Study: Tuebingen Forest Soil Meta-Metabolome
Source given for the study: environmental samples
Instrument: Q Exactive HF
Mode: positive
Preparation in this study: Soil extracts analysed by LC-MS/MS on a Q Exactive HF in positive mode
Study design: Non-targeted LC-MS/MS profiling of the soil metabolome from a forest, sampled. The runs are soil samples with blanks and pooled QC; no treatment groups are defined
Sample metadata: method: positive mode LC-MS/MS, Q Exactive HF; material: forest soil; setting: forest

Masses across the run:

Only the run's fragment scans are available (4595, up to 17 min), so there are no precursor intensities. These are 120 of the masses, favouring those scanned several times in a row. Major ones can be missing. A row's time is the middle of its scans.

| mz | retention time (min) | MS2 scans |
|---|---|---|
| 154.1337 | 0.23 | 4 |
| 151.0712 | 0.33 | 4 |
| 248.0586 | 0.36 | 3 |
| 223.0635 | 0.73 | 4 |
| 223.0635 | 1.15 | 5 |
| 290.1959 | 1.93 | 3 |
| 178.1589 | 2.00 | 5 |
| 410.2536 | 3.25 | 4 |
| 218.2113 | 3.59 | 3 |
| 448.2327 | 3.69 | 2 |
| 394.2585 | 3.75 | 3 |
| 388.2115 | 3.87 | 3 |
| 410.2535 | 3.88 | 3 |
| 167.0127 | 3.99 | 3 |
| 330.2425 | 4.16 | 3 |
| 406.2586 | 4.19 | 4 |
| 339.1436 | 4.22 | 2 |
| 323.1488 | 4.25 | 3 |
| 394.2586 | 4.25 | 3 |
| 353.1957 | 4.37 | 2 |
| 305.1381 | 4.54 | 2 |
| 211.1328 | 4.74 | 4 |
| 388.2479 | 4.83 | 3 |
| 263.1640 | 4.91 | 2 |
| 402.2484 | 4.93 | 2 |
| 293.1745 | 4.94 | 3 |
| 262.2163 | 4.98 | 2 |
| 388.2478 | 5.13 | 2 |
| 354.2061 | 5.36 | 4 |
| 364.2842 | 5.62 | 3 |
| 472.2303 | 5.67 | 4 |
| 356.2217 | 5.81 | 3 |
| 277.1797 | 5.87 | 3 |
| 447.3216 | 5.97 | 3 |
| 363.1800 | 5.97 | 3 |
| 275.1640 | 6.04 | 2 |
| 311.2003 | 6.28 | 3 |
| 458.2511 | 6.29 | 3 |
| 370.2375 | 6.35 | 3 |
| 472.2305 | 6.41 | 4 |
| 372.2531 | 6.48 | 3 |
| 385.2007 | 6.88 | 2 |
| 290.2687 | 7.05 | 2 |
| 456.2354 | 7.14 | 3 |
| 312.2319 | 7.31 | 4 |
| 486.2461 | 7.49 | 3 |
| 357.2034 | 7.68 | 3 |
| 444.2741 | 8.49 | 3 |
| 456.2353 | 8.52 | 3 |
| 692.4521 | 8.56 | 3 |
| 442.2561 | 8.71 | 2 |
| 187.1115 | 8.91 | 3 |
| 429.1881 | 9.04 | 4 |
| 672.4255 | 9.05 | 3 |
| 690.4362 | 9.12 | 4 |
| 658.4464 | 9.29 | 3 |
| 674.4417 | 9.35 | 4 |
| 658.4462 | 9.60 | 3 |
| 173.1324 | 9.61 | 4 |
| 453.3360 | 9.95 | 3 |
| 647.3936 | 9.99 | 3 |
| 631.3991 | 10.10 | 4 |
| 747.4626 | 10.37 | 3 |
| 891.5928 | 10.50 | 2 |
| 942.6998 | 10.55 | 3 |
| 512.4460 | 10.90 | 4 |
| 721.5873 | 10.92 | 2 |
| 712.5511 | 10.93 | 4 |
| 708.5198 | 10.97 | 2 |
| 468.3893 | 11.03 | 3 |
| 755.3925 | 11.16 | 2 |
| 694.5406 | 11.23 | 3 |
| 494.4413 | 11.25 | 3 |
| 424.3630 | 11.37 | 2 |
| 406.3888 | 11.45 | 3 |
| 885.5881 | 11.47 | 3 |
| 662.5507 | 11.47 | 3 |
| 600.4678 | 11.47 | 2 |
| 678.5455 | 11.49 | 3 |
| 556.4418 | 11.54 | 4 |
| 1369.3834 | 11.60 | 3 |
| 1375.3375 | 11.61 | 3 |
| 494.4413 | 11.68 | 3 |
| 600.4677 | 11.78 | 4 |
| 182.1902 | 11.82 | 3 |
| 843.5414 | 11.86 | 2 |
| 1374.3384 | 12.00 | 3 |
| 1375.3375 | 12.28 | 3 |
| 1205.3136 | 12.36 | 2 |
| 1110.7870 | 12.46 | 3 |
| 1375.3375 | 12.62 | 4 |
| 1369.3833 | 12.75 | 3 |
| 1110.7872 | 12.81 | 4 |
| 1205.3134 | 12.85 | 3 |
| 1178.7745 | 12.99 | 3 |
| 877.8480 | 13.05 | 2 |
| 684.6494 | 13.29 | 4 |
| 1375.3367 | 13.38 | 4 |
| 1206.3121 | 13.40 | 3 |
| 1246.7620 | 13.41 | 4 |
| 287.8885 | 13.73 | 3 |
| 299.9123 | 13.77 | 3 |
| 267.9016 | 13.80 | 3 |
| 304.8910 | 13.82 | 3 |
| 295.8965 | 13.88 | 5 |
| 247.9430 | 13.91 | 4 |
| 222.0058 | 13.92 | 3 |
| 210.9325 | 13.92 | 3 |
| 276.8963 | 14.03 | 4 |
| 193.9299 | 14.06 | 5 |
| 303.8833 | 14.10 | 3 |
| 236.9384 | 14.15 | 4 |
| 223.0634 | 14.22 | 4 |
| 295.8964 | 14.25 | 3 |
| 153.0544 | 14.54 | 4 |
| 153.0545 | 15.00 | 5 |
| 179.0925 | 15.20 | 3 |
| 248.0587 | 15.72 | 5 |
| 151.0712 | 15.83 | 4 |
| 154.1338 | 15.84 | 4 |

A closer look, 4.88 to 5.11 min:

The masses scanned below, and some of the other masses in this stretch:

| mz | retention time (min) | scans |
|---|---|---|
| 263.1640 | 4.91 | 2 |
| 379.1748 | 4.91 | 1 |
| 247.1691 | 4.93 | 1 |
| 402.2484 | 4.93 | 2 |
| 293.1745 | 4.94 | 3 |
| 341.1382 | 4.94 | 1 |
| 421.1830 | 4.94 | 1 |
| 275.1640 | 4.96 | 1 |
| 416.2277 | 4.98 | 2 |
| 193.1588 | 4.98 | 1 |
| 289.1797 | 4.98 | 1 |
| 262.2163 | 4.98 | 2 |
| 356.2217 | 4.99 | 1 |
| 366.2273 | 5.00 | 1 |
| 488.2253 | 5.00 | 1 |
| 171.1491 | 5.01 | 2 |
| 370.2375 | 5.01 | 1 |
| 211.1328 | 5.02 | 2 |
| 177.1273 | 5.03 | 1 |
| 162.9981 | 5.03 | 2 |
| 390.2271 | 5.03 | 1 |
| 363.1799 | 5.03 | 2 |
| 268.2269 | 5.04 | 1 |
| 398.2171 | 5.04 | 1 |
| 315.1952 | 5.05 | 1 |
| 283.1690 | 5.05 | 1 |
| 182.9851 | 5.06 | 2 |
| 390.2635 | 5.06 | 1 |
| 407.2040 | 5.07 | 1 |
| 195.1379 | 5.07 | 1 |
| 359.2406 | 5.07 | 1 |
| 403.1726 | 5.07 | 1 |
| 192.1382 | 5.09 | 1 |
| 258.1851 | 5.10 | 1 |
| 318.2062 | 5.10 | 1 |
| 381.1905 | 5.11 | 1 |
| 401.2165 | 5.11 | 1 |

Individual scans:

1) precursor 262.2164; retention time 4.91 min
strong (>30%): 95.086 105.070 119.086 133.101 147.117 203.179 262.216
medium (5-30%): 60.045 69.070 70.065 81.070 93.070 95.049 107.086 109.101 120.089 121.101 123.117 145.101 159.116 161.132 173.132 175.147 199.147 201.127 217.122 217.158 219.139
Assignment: The ion is C17H28NO+. Estimated probability 0.99.
Annotated peaks: m/z 60.045 C2H6NO+; m/z 69.070 C5H9+; m/z 70.065 C4H8N+; m/z 81.070 C6H9+; m/z 93.070 C7H9+; m/z 95.049 C6H7O+; m/z 95.086 C7H11+; m/z 105.070 C8H9+; m/z 107.086 C8H11+; m/z 109.101 C8H13+; m/z 119.086 C9H11+; m/z 123.117 C9H15+; m/z 161.132 C12H17+; m/z 175.147 C13H19+; m/z 203.179 C15H23+; m/z 262.216 precursor

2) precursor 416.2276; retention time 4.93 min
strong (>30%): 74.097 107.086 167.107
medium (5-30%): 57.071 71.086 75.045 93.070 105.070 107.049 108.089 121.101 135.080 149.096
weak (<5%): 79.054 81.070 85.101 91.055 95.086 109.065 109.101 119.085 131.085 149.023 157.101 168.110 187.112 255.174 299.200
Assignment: Best ion formula, uncertain: C20H34NO8+. This ion alone may not settle the call. Estimated probability 0.70.
Annotated peaks: m/z 57.071 C4H9+; m/z 71.086 C5H11+; m/z 74.097 C4H12N+; m/z 75.045 C3H7O2+; m/z 79.054 C6H7+; m/z 85.101 C6H13+; m/z 91.055 C7H7+; m/z 93.070 C7H9+; m/z 105.070 C8H9+; m/z 107.049 C7H7O+; m/z 107.086 C8H11+; m/z 109.065 C7H9O+; m/z 119.085 C9H11+; m/z 135.080 C9H11O+; m/z 149.096 C10H13O+; m/z 167.107 C10H15O2+

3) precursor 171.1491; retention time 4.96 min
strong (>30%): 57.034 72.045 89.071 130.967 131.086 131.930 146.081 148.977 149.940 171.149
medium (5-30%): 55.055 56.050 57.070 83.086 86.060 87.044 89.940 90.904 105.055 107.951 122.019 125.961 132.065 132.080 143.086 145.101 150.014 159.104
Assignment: Likely formula C9H18N2O ([M+H]+, ion C9H19N2O+). Much of the strong signal is not assigned to this ion.

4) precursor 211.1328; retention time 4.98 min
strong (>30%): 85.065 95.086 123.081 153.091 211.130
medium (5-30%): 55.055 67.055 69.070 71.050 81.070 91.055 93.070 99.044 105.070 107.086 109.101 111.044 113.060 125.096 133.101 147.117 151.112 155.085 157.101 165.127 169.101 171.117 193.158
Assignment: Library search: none. Formula: undetermined. Precursor loses CH2O2 to 165.127, 3 H2O to 157.101, C2H4O2 to 151.112. By mass alone: 165.127 C11H17O+, 153.091 C9H13O2+, 151.112 C10H15O+, 125.096 C8H13O+, 123.081 C8H11O+, 113.060 C6H9O2+, 111.044 C6H7O2+, 109.101 C8H13+, 107.086 C8H11+, 105.070 C8H9+, 99.044 C5H7O2+, 95.086 C7H11+, 93.070 C7H9+, 69.070 C5H9+.

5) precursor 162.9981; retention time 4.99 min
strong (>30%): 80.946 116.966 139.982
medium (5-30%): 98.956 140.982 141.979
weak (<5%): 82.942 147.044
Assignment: Reads as inorganic or metal-containing ion. Estimated probability 0.80.

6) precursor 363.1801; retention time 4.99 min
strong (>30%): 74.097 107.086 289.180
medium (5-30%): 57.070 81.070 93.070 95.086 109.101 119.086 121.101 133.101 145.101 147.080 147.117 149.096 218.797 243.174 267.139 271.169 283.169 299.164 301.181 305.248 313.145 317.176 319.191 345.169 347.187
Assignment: The ion is C20H27O6+. Estimated probability 1.00.
Annotated peaks: m/z 57.070 C4H9+; m/z 81.070 C6H9+; m/z 93.070 C7H9+; m/z 95.086 C7H11+; m/z 107.086 C8H11+; m/z 109.101 C8H13+; m/z 119.086 C9H11+; m/z 147.080 C10H11O+; m/z 149.096 C10H13O+; m/z 243.174 C17H23O+; m/z 271.169 C18H23O2+; m/z 283.169 C19H23O2+; m/z 289.180 C18H25O3+; m/z 299.164 C19H23O3+; m/z 319.191 C19H27O4+; m/z 345.169 C20H25O5+

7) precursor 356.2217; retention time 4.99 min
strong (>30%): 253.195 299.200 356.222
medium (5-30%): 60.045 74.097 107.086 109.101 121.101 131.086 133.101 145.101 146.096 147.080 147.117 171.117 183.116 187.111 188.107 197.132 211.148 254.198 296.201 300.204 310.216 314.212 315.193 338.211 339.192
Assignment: Best ion formula, uncertain: C22H30NO3+. Estimated probability 0.79.
Annotated peaks: m/z 60.045 C2H6NO+; m/z 74.097 C4H12N+; m/z 107.086 C8H11+; m/z 109.101 C8H13+; m/z 146.096 C10H12N+; m/z 147.080 C10H11O+; m/z 183.116 C14H15+; m/z 187.111 C13H15O+; m/z 188.107 C12H14NO+; m/z 197.132 C15H17+; m/z 211.148 C16H19+; m/z 253.195 C19H25+; m/z 296.201 C20H26NO+; m/z 299.200 C20H27O2+; m/z 310.216 C21H28NO+; m/z 314.212 C20H28NO2+; m/z 338.211 C22H28NO2+; m/z 356.222 precursor

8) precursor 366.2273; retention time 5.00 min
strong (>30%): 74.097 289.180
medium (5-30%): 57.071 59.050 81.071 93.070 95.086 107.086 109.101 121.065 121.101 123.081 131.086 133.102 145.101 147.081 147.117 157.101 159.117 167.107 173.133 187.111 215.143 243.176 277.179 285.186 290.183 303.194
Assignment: The ion is C20H32NO5+. Estimated probability 0.99.
Annotated peaks: m/z 57.071 C4H9+; m/z 59.050 C3H7O+; m/z 81.071 C6H9+; m/z 93.070 C7H9+; m/z 95.086 C7H11+; m/z 107.086 C8H11+; m/z 109.101 C8H13+; m/z 121.065 C8H9O+; m/z 123.081 C8H11O+; m/z 147.081 C10H11O+; m/z 157.101 C12H13+; m/z 167.107 C10H15O2+; m/z 187.111 C13H15O+; m/z 215.143 C15H19O+; m/z 277.179 C17H25O3+; m/z 285.186 C19H25O2+; m/z 289.180 C18H25O3+

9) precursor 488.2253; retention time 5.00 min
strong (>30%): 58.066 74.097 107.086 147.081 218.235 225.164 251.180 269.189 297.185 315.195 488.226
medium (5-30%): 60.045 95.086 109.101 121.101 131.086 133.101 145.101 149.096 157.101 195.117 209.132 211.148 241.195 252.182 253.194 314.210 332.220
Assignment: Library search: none. Formula: undetermined. By mass alone: 157.101 C12H13+, 149.096 C10H13O+, 109.101 C8H13+, 107.086 C8H11+, 95.086 C7H11+.

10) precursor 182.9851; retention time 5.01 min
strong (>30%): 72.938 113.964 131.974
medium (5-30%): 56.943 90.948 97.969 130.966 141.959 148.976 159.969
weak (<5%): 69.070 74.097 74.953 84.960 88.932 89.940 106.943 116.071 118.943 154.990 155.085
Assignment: Reads as inorganic or metal-containing ion. Estimated probability 0.80.

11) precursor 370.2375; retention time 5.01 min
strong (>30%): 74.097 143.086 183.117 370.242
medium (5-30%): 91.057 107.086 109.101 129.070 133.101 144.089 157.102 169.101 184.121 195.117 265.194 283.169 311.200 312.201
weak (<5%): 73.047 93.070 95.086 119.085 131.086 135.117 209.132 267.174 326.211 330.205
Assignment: Likely formula C23H31NO3 ([M+H]+, ion C23H32NO3+). Estimated probability 0.84.
Annotated peaks: m/z 74.097 C4H12N+; m/z 93.070 C7H9+; m/z 95.086 C7H11+; m/z 107.086 C8H11+; m/z 109.101 C8H13+; m/z 119.085 C9H11+; m/z 129.070 C10H9+; m/z 143.086 C11H11+; m/z 157.102 C12H13+; m/z 169.101 C13H13+; m/z 183.117 C14H15+; m/z 195.117 C15H15+; m/z 209.132 C16H17+; m/z 267.174 C19H23O+; m/z 283.169 C19H23O2+; m/z 311.200 C21H27O2+; m/z 326.211 C21H28NO2+; m/z 370.242 precursor

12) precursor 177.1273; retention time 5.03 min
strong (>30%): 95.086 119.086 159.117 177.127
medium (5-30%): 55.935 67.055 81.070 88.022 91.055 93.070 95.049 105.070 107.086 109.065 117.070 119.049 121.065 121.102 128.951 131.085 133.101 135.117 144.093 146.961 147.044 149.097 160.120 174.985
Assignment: The ion is C12H17O+. Estimated probability 1.00.
Annotated peaks: m/z 67.055 C5H7+; m/z 81.070 C6H9+; m/z 91.055 C7H7+; m/z 93.070 C7H9+; m/z 95.049 C6H7O+; m/z 95.086 C7H11+; m/z 105.070 C8H9+; m/z 107.086 C8H11+; m/z 109.065 C7H9O+; m/z 117.070 C9H9+; m/z 119.049 C8H7O+; m/z 119.086 C9H11+; m/z 121.065 C8H9O+; m/z 144.093 C11H12+•; m/z 149.097 C10H13O+; m/z 177.127 precursor

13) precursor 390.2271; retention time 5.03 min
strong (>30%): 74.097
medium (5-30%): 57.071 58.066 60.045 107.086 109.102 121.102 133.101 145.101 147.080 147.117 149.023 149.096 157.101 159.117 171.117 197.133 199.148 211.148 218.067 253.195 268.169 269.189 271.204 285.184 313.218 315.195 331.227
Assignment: Best ion formula, uncertain: C22H32NO5+. Estimated probability 0.84.
Annotated peaks: m/z 57.071 C4H9+; m/z 58.066 C3H8N+; m/z 60.045 C2H6NO+; m/z 74.097 C4H12N+; m/z 107.086 C8H11+; m/z 109.102 C8H13+; m/z 147.080 C10H11O+; m/z 149.023 C8H5O3+; m/z 149.096 C10H13O+; m/z 157.101 C12H13+; m/z 197.133 C15H17+; m/z 199.148 C15H19+; m/z 211.148 C16H19+; m/z 253.195 C19H25+; m/z 268.169 C18H22NO+; m/z 285.184 C19H25O2+; m/z 315.195 C20H27O3+; m/z 331.227 C21H31O3+

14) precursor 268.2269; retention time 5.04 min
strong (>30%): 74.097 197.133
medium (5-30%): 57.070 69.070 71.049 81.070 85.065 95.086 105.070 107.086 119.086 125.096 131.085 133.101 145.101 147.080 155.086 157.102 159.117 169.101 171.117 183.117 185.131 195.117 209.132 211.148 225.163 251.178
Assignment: Best ion formula, uncertain: C16H30NO2+. Estimated probability 0.88.
Annotated peaks: m/z 57.070 C4H9+; m/z 69.070 C5H9+; m/z 71.049 C4H7O+; m/z 81.070 C6H9+; m/z 85.065 C5H9O+; m/z 95.086 C7H11+; m/z 105.070 C8H9+; m/z 107.086 C8H11+; m/z 119.086 C9H11+; m/z 125.096 C8H13O+; m/z 147.080 C10H11O+

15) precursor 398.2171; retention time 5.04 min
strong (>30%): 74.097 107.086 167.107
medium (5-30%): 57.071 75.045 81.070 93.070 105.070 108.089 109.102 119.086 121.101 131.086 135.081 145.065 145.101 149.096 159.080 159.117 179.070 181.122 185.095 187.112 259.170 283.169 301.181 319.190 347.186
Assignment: The ion is C20H32NO7+. Estimated probability 0.91.
Annotated peaks: m/z 57.071 C4H9+; m/z 75.045 C3H7O2+; m/z 81.070 C6H9+; m/z 93.070 C7H9+; m/z 105.070 C8H9+; m/z 107.086 C8H11+; m/z 109.102 C8H13+; m/z 119.086 C9H11+; m/z 135.081 C9H11O+; m/z 145.065 C10H9O+; m/z 149.096 C10H13O+; m/z 159.080 C11H11O+; m/z 167.107 C10H15O2+; m/z 179.070 C10H11O3+; m/z 181.122 C11H17O2+; m/z 185.095 C13H13O+; m/z 187.112 C13H15O+; m/z 259.170 C17H23O2+; m/z 283.169 C19H23O2+; m/z 301.181 C19H25O3+; m/z 319.190 C19H27O4+

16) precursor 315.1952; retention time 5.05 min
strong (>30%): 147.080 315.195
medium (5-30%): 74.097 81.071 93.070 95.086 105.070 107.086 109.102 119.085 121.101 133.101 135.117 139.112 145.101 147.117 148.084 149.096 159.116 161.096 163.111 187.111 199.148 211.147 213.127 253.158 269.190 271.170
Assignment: The ion is C20H27O3+. Estimated probability 1.00.
Annotated peaks: m/z 81.071 C6H9+; m/z 93.070 C7H9+; m/z 95.086 C7H11+; m/z 105.070 C8H9+; m/z 107.086 C8H11+; m/z 109.102 C8H13+; m/z 119.085 C9H11+; m/z 139.112 C9H15O+; m/z 147.080 C10H11O+; m/z 149.096 C10H13O+; m/z 161.096 C11H13O+; m/z 163.111 C11H15O+; m/z 187.111 C13H15O+; m/z 199.148 C15H19+; m/z 211.147 C16H19+; m/z 213.127 C15H17O+; m/z 253.158 C18H21O+; m/z 269.190 C19H25O+; m/z 271.170 C18H23O2+; m/z 315.195 precursor

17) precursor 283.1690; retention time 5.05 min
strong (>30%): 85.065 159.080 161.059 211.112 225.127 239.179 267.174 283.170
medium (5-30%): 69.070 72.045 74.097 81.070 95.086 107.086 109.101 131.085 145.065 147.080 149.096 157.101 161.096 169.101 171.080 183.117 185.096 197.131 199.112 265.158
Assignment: The ion is C19H23O2+. Estimated probability 1.00.
Annotated peaks: m/z 69.070 C5H9+; m/z 81.070 C6H9+; m/z 85.065 C5H9O+; m/z 95.086 C7H11+; m/z 107.086 C8H11+; m/z 109.101 C8H13+; m/z 145.065 C10H9O+; m/z 147.080 C10H11O+; m/z 149.096 C10H13O+; m/z 157.101 C12H13+; m/z 159.080 C11H11O+; m/z 161.059 C10H9O2+; m/z 161.096 C11H13O+; m/z 169.101 C13H13+; m/z 171.080 C12H11O+; m/z 183.117 C14H15+; m/z 185.096 C13H13O+; m/z 199.112 C14H15O+; m/z 211.112 C15H15O+; m/z 225.127 C16H17O+; m/z 239.179 C18H23+; m/z 265.158 C19H21O+; m/z 283.170 precursor

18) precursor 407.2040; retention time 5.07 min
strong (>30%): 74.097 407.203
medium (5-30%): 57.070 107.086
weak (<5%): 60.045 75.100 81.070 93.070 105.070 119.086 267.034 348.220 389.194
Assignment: Likely formula C20H32O7 ([M+Na]+, ion C20H32NaO7+). Much of the strong signal is not assigned to this ion.

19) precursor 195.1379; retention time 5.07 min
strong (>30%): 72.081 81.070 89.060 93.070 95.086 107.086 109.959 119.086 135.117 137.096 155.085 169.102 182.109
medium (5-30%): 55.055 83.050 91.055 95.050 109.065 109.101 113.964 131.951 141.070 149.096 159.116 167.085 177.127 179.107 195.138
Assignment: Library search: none. Formula: undetermined. Precursor loses H2O to 177.127, C2H6O to 149.096. By mass alone: 149.096 C10H13O+, 137.096 C9H13O+, 119.086 C9H11+, 109.101 C8H13+, 107.086 C8H11+, 95.086 C7H11+, 95.050 C6H7O+, 93.070 C7H9+, 91.055 C7H7+, 89.060 C4H9O2+, 83.050 C5H7O+, 81.070 C6H9+. Commonly read as 91.055 (benzyl or tropylium), 89.060 (polyethylene glycol unit), though other structures fit.

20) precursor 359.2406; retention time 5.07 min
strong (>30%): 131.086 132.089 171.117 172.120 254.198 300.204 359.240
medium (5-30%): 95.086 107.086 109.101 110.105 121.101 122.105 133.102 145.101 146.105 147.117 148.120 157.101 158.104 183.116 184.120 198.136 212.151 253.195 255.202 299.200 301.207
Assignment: Best ion formula, uncertain: C22H32NO3+. What was isolated is the M+1 isotope of that ion.

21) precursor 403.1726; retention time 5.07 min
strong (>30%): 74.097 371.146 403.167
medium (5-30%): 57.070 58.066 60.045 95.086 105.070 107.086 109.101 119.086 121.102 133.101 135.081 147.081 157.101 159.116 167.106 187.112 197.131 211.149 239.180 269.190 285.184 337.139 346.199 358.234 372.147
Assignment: Best ion formula, uncertain: C20H28NaO7+.

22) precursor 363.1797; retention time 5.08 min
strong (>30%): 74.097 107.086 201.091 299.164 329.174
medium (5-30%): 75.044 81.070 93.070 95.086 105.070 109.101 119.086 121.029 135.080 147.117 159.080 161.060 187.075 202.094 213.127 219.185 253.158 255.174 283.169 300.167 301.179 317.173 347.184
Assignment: Likely formula C20H26O6 ([M+H]+, ion C20H27O6+). Estimated probability 0.91.
Annotated peaks: m/z 75.044 C3H7O2+; m/z 81.070 C6H9+; m/z 93.070 C7H9+; m/z 95.086 C7H11+; m/z 105.070 C8H9+; m/z 107.086 C8H11+; m/z 109.101 C8H13+; m/z 119.086 C9H11+; m/z 121.029 C7H5O2+; m/z 135.080 C9H11O+; m/z 159.080 C11H11O+; m/z 161.060 C10H9O2+; m/z 187.075 C12H11O2+; m/z 201.091 C13H13O2+; m/z 213.127 C15H17O+; m/z 253.158 C18H21O+; m/z 255.174 C18H23O+; m/z 283.169 C19H23O2+; m/z 299.164 C19H23O3+; m/z 301.179 C19H25O3+

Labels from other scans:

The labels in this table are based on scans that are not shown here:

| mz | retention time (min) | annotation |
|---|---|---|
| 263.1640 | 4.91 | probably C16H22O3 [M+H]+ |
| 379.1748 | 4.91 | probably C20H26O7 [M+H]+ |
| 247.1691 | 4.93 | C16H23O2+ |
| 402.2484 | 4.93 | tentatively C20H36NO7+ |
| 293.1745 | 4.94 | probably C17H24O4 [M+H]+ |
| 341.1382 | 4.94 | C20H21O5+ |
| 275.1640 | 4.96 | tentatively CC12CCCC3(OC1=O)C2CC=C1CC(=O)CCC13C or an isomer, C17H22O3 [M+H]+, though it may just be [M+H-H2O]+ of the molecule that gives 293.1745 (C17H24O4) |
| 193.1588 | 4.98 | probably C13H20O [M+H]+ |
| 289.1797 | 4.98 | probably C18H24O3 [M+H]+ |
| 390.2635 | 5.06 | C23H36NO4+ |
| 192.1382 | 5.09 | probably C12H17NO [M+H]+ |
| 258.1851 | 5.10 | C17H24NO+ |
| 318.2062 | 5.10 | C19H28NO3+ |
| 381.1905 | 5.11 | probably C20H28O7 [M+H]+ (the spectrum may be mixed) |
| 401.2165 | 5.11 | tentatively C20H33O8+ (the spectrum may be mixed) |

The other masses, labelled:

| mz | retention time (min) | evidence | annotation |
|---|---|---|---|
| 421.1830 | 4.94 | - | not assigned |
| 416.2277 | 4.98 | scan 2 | tentatively C20H34NO8+ |
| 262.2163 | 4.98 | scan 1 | C17H28NO+ |
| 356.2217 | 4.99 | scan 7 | tentatively C22H30NO3+ |
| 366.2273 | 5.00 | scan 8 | C20H32NO5+ |
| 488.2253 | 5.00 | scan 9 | not assigned |
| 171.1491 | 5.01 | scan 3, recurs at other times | probably C9H18N2O [M+H]+ (the spectrum may be mixed) (perhaps background, or a peak's tail) |
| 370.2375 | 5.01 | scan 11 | probably C23H31NO3 [M+H]+ |
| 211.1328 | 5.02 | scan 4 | not assigned |
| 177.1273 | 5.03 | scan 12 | C12H17O+ |
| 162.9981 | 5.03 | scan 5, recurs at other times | probably an inorganic or metal-containing ion (perhaps background, or a peak's tail) |
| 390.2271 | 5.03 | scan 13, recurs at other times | tentatively C22H32NO5+ (perhaps background, or a peak's tail) |
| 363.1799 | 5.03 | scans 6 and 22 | probably C20H26O6 [M+H]+ |
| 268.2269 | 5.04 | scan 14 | tentatively C16H30NO2+ |
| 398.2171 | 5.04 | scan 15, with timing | probably [M+NH4]+ of the molecule that gives 381.1905 (C20H28O7) |
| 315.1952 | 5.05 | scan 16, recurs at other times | C20H27O3+ (perhaps background, or a peak's tail) |
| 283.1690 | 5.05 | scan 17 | C19H23O2+ |
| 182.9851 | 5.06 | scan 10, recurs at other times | probably an inorganic or metal-containing ion (perhaps background, or a peak's tail) |
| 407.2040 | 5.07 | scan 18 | probably C20H32O7 [M+Na]+ (the spectrum may be mixed) |
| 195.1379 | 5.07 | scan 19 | not assigned |
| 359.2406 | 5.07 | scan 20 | perhaps an isotope peak of C22H32NO3+ |
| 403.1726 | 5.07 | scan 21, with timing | probably [M+Na]+ of the molecule that gives 381.1905 (C20H28O7) |

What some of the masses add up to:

- At 5.11 min, 3 masses probably come from one molecule, C20H28O7: 381.1905 [M+H]+, 403.1726 [M+Na]+ and 398.2171 [M+NH4]+.